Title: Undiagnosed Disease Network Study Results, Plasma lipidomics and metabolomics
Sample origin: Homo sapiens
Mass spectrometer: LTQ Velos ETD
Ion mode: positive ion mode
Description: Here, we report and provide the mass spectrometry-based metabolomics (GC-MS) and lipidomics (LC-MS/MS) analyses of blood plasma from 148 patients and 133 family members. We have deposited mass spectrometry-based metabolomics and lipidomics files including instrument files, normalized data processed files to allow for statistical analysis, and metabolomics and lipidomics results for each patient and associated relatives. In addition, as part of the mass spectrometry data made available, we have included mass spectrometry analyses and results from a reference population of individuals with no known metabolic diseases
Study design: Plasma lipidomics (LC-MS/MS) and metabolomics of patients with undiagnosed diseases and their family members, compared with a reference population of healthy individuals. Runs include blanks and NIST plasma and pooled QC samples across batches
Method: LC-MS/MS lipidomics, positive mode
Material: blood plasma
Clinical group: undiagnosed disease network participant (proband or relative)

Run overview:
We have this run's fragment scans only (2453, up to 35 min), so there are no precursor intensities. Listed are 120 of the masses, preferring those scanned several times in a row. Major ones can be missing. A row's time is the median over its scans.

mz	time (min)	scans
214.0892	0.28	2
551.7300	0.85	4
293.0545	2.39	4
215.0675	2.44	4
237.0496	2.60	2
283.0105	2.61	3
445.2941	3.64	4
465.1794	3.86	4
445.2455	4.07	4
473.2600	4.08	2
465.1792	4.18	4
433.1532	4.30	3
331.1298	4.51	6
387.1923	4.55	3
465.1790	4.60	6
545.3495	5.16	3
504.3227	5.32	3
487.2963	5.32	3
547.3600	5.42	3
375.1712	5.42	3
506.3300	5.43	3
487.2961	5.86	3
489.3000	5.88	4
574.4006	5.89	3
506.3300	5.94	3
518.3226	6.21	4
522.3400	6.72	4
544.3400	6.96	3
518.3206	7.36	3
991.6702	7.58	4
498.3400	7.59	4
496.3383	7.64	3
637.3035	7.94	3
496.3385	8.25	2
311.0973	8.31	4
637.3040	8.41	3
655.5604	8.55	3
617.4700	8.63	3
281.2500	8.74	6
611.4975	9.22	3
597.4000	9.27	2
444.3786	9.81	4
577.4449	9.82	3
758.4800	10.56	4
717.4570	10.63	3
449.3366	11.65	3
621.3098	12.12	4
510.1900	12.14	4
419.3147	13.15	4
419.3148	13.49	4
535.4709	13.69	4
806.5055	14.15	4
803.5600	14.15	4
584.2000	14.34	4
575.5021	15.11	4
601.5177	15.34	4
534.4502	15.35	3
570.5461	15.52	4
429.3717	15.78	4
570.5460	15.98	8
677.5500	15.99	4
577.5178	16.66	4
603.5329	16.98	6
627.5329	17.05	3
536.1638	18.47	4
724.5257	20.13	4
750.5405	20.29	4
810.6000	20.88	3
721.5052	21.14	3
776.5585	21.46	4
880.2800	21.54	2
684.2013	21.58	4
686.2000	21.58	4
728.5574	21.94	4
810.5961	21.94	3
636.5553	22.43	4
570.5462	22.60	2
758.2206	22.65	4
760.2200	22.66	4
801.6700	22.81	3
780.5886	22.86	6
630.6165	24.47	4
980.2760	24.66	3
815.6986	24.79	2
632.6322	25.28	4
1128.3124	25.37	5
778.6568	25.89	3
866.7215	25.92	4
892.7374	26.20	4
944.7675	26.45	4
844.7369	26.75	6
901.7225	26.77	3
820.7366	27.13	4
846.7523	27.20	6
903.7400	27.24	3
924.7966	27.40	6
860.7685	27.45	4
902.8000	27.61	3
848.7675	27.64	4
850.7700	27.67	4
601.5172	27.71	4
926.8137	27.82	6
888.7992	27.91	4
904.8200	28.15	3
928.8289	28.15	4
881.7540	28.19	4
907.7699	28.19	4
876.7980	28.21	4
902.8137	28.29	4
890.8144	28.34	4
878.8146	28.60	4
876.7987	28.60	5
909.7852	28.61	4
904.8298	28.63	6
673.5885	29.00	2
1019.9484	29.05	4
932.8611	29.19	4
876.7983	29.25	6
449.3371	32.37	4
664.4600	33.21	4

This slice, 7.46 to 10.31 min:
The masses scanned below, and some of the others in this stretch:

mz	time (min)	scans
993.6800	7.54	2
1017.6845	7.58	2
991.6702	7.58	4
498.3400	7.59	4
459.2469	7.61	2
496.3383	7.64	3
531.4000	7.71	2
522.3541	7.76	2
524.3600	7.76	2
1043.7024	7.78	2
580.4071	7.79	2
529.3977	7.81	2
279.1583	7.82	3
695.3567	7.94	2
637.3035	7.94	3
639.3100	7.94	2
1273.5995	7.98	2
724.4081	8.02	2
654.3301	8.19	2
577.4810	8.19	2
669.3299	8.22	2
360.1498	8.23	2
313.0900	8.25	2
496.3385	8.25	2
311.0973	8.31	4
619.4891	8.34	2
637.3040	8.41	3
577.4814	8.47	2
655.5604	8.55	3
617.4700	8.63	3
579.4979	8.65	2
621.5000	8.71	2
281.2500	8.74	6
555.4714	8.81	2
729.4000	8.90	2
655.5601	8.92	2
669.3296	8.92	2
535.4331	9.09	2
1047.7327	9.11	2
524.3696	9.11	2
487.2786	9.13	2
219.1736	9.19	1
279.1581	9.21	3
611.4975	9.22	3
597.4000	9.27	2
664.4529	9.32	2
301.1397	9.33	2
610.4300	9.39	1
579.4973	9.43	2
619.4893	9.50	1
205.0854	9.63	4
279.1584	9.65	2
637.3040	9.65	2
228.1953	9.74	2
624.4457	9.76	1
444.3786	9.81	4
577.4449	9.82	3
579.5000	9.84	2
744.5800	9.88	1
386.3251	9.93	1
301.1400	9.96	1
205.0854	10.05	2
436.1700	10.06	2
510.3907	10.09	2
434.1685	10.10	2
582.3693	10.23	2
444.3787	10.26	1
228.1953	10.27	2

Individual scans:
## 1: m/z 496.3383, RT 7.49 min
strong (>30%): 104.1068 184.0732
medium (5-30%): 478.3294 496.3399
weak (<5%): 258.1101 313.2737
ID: LPC 16:0, C24H50NO7P, [M+H]+; lysophosphatidylcholine by its class-specific fragments. Branching and the place of the chain on the backbone are not determined.
Peak assignments: m/z 496.3399 C24H51NO7P+ (precursor); m/z 478.3294 C24H49NO6P+ (H2O lost); m/z 184.0732 C5H15NO4P+; m/z 104.1068 C5H14NO+

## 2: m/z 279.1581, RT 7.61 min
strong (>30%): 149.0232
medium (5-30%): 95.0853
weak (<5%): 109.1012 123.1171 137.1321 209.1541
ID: C16H22O4, [M+H]+: Dibutyl phthalate or an isomer (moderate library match). CCCCOC(=O)c1ccccc1C(=O)OCCCC. Compound class: Benzenoids > Benzene and substituted derivatives.
Peak assignments: m/z 149.0232 C8H5O3+; m/z 137.1321 C10H17+; m/z 123.1171 C9H15+; m/z 109.1012 C8H13+; m/z 95.0853 C7H11+

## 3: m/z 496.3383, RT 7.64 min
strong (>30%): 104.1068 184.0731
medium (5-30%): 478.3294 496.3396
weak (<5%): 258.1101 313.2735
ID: [M+H]+ of LPC 16:0, C24H50NO7P (rule-based lipid annotation). Branching and the place of the chain on the backbone are not determined.
Peak assignments: m/z 496.3396 C24H51NO7P+ (precursor); m/z 478.3294 C24H49NO6P+ (H2O lost); m/z 184.0731 C5H15NO4P+; m/z 104.1068 C5H14NO+

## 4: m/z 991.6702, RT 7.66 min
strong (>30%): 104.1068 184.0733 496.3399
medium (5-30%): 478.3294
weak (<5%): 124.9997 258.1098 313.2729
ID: Elutes with scan 1, and together they fit one molecule, C24H50NO7P, as [M+H]+ there and [2M+H]+ here. The ion is then C48H101N2O14P2+.
Peak assignments: m/z 184.0733 C5H15NO4P+; m/z 104.1068 C5H14NO+

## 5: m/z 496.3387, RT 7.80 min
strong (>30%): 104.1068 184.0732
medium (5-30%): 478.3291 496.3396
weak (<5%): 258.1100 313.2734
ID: [M+H]+ of LPC 16:0, C24H50NO7P (rule-based lipid annotation). Branching and the place of the chain on the backbone are not determined.
Peak assignments: m/z 496.3396 C24H51NO7P+ (precursor); m/z 478.3291 C24H49NO6P+ (H2O lost); m/z 184.0732 C5H15NO4P+; m/z 104.1068 C5H14NO+

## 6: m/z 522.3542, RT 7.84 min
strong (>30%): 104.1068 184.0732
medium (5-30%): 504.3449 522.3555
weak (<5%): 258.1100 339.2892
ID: lysophosphatidylcholine; LPC 18:1; C26H52NO7P; [M+H]+. Double-bond position and branching are not determined.
Peak assignments: m/z 522.3555 C26H53NO7P+ (precursor); m/z 504.3449 C26H51NO6P+ (H2O lost); m/z 184.0732 C5H15NO4P+; m/z 104.1068 C5H14NO+

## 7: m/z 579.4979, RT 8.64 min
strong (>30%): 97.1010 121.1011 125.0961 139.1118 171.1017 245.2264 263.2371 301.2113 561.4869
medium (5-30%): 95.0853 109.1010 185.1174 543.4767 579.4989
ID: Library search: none. Formula: undetermined. Neutral losses: H2O to 561.4869, 2 H2O to 543.4767. By mass alone: 171.1017 C9H15O3+, 139.1118 C9H15O+, 125.0961 C8H13O+, 121.1011 C9H13+, 109.1010 C8H13+, 97.1010 C7H13+, 95.0853 C7H11+.

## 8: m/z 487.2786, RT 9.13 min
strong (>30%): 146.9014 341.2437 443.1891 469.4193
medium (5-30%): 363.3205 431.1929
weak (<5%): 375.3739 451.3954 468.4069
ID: Best ion formula, uncertain: C23H45NaO7P+. A better scan would help confirm this.

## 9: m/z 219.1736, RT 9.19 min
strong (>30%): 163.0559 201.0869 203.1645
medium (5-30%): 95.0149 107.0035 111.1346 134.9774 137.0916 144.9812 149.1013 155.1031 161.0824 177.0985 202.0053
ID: Best ion formula, uncertain: C15H23O+. A better scan would help confirm this. Much of the strong signal is not assigned to this ion.

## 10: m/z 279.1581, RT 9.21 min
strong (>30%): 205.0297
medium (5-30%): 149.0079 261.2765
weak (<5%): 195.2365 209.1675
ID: Ion formula C16H23O4+; adduct and structure open. A better scan would help confirm this. Much of the strong signal is not assigned to this ion.

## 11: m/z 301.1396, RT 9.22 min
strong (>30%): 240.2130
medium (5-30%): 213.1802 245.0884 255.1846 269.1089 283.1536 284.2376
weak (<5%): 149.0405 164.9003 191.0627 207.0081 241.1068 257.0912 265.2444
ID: Best ion formula, uncertain: C16H22NaO4+. A better scan would help confirm this.

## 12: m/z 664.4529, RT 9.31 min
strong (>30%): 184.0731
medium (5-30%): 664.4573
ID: Best ion formula, uncertain: C34H67NO9P+. (p = 0.73). Likely class: Glycerophospholipids.
Peak assignments: m/z 664.4573 C34H67NO9P+ (precursor); m/z 184.0731 C5H15NO4P+

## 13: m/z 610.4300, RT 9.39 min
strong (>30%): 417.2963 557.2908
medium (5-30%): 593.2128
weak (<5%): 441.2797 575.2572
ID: Best ion formula, uncertain: C34H60NO8+. A better scan would help confirm this.

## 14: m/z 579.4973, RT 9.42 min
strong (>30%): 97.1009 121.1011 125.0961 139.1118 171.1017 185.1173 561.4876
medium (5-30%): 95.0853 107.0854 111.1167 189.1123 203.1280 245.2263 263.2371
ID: Precursor ion composition C36H67O5+; no structure assigned.
Peak assignments: m/z 561.4876 C36H65O4+ (H2O lost); m/z 263.2371 C18H31O+; m/z 245.2263 C18H29+; m/z 203.1280 C10H19O4+; m/z 189.1123 C9H17O4+; m/z 185.1173 C10H17O3+; m/z 171.1017 C9H15O3+; m/z 139.1118 C9H15O+; m/z 125.0961 C8H13O+; m/z 121.1011 C9H13+; m/z 111.1167 C8H15+; m/z 107.0854 C8H11+; m/z 97.1009 C7H13+; m/z 95.0853 C7H11+

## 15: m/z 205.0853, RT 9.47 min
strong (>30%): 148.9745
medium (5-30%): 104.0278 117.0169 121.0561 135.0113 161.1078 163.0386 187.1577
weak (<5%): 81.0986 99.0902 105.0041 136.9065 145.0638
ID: Best ion formula, uncertain: C12H13O3+. A better scan would help confirm this. Much of the strong signal is not assigned to this ion.

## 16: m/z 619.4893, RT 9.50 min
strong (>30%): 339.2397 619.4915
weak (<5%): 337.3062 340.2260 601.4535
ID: Best ion formula, uncertain: C36H68NaO6+. A better scan would help confirm this.

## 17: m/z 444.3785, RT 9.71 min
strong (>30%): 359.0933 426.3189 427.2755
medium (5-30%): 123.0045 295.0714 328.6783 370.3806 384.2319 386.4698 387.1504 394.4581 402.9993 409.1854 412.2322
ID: Best ion formula, uncertain: C24H50N3O4+. A better scan would help confirm this. Much of the strong signal is not assigned to this ion.

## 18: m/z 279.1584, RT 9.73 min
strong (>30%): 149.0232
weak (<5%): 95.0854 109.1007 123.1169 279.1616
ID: [M+H]+ of C16H22O4; a weak lead is Dibutyl phthalate, CCCCOC(=O)c1ccccc1C(=O)OCCCC or something close to it. (p = 0.51). Likely class: Benzene and substituted derivatives.
Peak assignments: m/z 279.1616 C16H23O4+ (precursor); m/z 149.0232 C8H5O3+; m/z 109.1007 C8H13+; m/z 95.0854 C7H11+

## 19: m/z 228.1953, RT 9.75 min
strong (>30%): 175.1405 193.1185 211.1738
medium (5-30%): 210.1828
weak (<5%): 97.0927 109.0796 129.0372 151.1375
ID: Ion formula C13H26NO2+; adduct and structure open. A better scan would help confirm this. Much of the strong signal is not assigned to this ion.

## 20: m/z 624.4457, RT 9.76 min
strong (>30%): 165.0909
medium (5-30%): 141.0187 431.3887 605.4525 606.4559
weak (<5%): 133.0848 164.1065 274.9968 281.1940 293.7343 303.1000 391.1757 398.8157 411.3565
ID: Likely formula C35H58O8 ([M+NH4]+, ion C35H62NO8+). (p = 0.96). Likely class: Prenol lipids.
Chance of each structure for C35H58O8 [M+NH4]+: 0.21 Cc1c(C)c2c(c(C)c1OC1OC(C(=O)O)C(O)C(O)C1O)CCC(C)(CCCC(C)CCCC(C)CCCC(C)C)O2 (in silico); 0.79 not listed
Peak assignments: m/z 431.3887 C29H51O2+; m/z 165.0909 C10H13O2+; m/z 141.0187 C6H5O4+

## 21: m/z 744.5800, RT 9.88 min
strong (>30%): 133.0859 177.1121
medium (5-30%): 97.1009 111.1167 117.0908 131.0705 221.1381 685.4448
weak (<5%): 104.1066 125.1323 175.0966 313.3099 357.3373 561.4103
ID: [M+NH4]+ of C38H78O12; a weak lead is CCCCCCCCCCCCCCCCOCCOCCOCCOCCOCCOCCOCCOCCOCCOCCOCCO or something close to it. (p = 0.53). Likely class: Organooxygen compounds. A better scan would help confirm this.
Peak assignments: m/z 313.3099 C20H41O2+; m/z 221.1381 C10H21O5+; m/z 177.1121 C8H17O4+; m/z 133.0859 C6H13O3+; m/z 131.0705 C6H11O3+; m/z 117.0908 C6H13O2+; m/z 111.1167 C8H15+; m/z 97.1009 C7H13+

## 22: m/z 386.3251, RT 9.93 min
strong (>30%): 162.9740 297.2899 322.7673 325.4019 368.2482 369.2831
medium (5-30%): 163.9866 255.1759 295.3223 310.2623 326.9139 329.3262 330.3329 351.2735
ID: Best ion formula, uncertain: C22H44NO4+. Much of the strong signal is not assigned to this ion.

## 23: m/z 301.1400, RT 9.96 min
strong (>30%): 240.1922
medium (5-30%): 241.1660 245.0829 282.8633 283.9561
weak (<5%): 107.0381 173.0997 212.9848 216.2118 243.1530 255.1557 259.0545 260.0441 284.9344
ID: Best ion formula, uncertain: C16H22NaO4+.

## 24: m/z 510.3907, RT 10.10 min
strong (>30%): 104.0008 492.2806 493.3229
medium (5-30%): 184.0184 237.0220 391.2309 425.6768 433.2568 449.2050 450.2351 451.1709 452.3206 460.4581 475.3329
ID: Best ion formula, uncertain: C26H57NO6P+. A better scan would help confirm this. Much of the strong signal is not assigned to this ion.

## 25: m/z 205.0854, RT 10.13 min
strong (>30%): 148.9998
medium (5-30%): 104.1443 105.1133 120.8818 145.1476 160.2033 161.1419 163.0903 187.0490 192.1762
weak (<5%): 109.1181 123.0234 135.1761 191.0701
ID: Best ion formula, uncertain: C12H13O3+. A better scan would help confirm this. Much of the strong signal is not assigned to this ion.

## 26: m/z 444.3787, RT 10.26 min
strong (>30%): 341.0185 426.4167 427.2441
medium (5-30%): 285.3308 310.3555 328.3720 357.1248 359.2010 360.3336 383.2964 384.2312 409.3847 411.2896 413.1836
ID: Likely siloxane background ion. A better scan would help confirm this. (p = 0.93)

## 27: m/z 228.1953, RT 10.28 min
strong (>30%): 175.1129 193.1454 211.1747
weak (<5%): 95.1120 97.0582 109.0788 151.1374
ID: Best ion formula, uncertain: C13H26NO2+. Much of the strong signal is not assigned to this ion.

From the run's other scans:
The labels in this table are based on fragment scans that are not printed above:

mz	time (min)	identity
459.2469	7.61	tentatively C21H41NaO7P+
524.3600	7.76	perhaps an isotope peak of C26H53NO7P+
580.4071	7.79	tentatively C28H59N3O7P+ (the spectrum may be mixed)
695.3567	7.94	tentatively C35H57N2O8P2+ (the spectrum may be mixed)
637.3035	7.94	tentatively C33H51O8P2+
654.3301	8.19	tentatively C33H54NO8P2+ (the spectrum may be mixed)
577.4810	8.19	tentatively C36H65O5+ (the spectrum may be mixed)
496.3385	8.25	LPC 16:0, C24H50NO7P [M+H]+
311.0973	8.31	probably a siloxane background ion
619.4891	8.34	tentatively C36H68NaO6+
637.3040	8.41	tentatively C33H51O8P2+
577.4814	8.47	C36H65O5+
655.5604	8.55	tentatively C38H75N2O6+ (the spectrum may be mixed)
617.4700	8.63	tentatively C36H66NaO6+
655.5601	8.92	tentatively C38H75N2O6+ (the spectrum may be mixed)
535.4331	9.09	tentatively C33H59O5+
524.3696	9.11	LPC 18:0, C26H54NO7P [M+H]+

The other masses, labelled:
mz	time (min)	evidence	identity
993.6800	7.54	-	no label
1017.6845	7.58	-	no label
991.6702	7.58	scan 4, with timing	probably [2M+H]+ of the molecule that gives 496.3383 (LPC 16:0)
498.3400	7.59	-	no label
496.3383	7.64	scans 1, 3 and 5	LPC 16:0, C24H50NO7P [M+H]+
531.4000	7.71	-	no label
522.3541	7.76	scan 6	LPC 18:1, C26H52NO7P [M+H]+
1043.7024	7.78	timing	probably [2M+H]+ of the molecule that gives 522.3541 (LPC 18:1)
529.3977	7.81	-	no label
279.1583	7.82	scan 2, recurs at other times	tentatively Dibutyl phthalate or an isomer, C16H22O4 [M+H]+, usually a lab contaminant (perhaps background, or a peak's tail)
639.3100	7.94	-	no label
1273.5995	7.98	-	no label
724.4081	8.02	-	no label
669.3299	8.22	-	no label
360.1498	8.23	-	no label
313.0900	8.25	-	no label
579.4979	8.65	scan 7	no label
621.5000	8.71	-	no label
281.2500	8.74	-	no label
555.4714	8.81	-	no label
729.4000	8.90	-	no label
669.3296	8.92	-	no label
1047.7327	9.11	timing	probably [2M+H]+ of the molecule that gives 524.3696 (LPC 18:0)
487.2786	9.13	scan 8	tentatively C23H45NaO7P+
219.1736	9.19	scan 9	tentatively C15H23O+ (the spectrum may be mixed)
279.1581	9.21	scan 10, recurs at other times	probably C16H23O4+ (the spectrum may be mixed) (perhaps background, or a peak's tail)
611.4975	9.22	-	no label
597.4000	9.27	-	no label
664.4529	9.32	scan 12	tentatively C34H67NO9P+
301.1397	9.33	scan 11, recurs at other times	tentatively C16H22NaO4+ (perhaps background, or a peak's tail)
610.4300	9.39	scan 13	tentatively C34H60NO8+
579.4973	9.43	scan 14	C36H67O5+
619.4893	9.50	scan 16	tentatively C36H68NaO6+
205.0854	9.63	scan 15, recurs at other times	tentatively C12H13O3+ (the spectrum may be mixed) (perhaps background, or a peak's tail)
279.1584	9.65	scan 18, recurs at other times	tentatively Dibutyl phthalate or an isomer, C16H22O4 [M+H]+, usually a lab contaminant (perhaps background, or a peak's tail)
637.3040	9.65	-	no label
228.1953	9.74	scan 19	probably C13H26NO2+ (the spectrum may be mixed)
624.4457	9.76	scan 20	probably C35H58O8 [M+NH4]+
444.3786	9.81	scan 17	tentatively C24H50N3O4+ (the spectrum may be mixed)
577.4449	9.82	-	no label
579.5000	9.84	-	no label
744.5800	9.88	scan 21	tentatively CCCCCCCCCCCCCCCCOCCOCCOCCOCCOCCOCCOCCOCCOCCOCCOCCO or an isomer, C38H78O12 [M+NH4]+, usually a lab contaminant
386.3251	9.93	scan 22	tentatively C22H44NO4+ (the spectrum may be mixed)
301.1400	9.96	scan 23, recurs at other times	tentatively C16H22NaO4+ (perhaps background, or a peak's tail)
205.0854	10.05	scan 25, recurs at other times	tentatively C12H13O3+ (the spectrum may be mixed) (perhaps background, or a peak's tail)
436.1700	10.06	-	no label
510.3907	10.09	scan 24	tentatively C26H57NO6P+ (the spectrum may be mixed)
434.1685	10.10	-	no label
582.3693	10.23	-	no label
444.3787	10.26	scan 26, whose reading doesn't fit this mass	no label
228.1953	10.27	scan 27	tentatively C13H26NO2+ (the spectrum may be mixed)

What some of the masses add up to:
- At 7.64 min, 2 masses probably come from one molecule, LPC 16:0 (C24H50NO7P): 496.3383 [M+H]+ and 991.6702 [2M+H]+.
- At 7.76 min, 2 masses probably come from one molecule, LPC 18:1 (C26H52NO7P): 522.3541 [M+H]+ and 1043.7024 [2M+H]+.
- At 9.11 min, 2 masses probably come from one molecule, LPC 18:0 (C26H54NO7P): 524.3696 [M+H]+ and 1047.7327 [2M+H]+.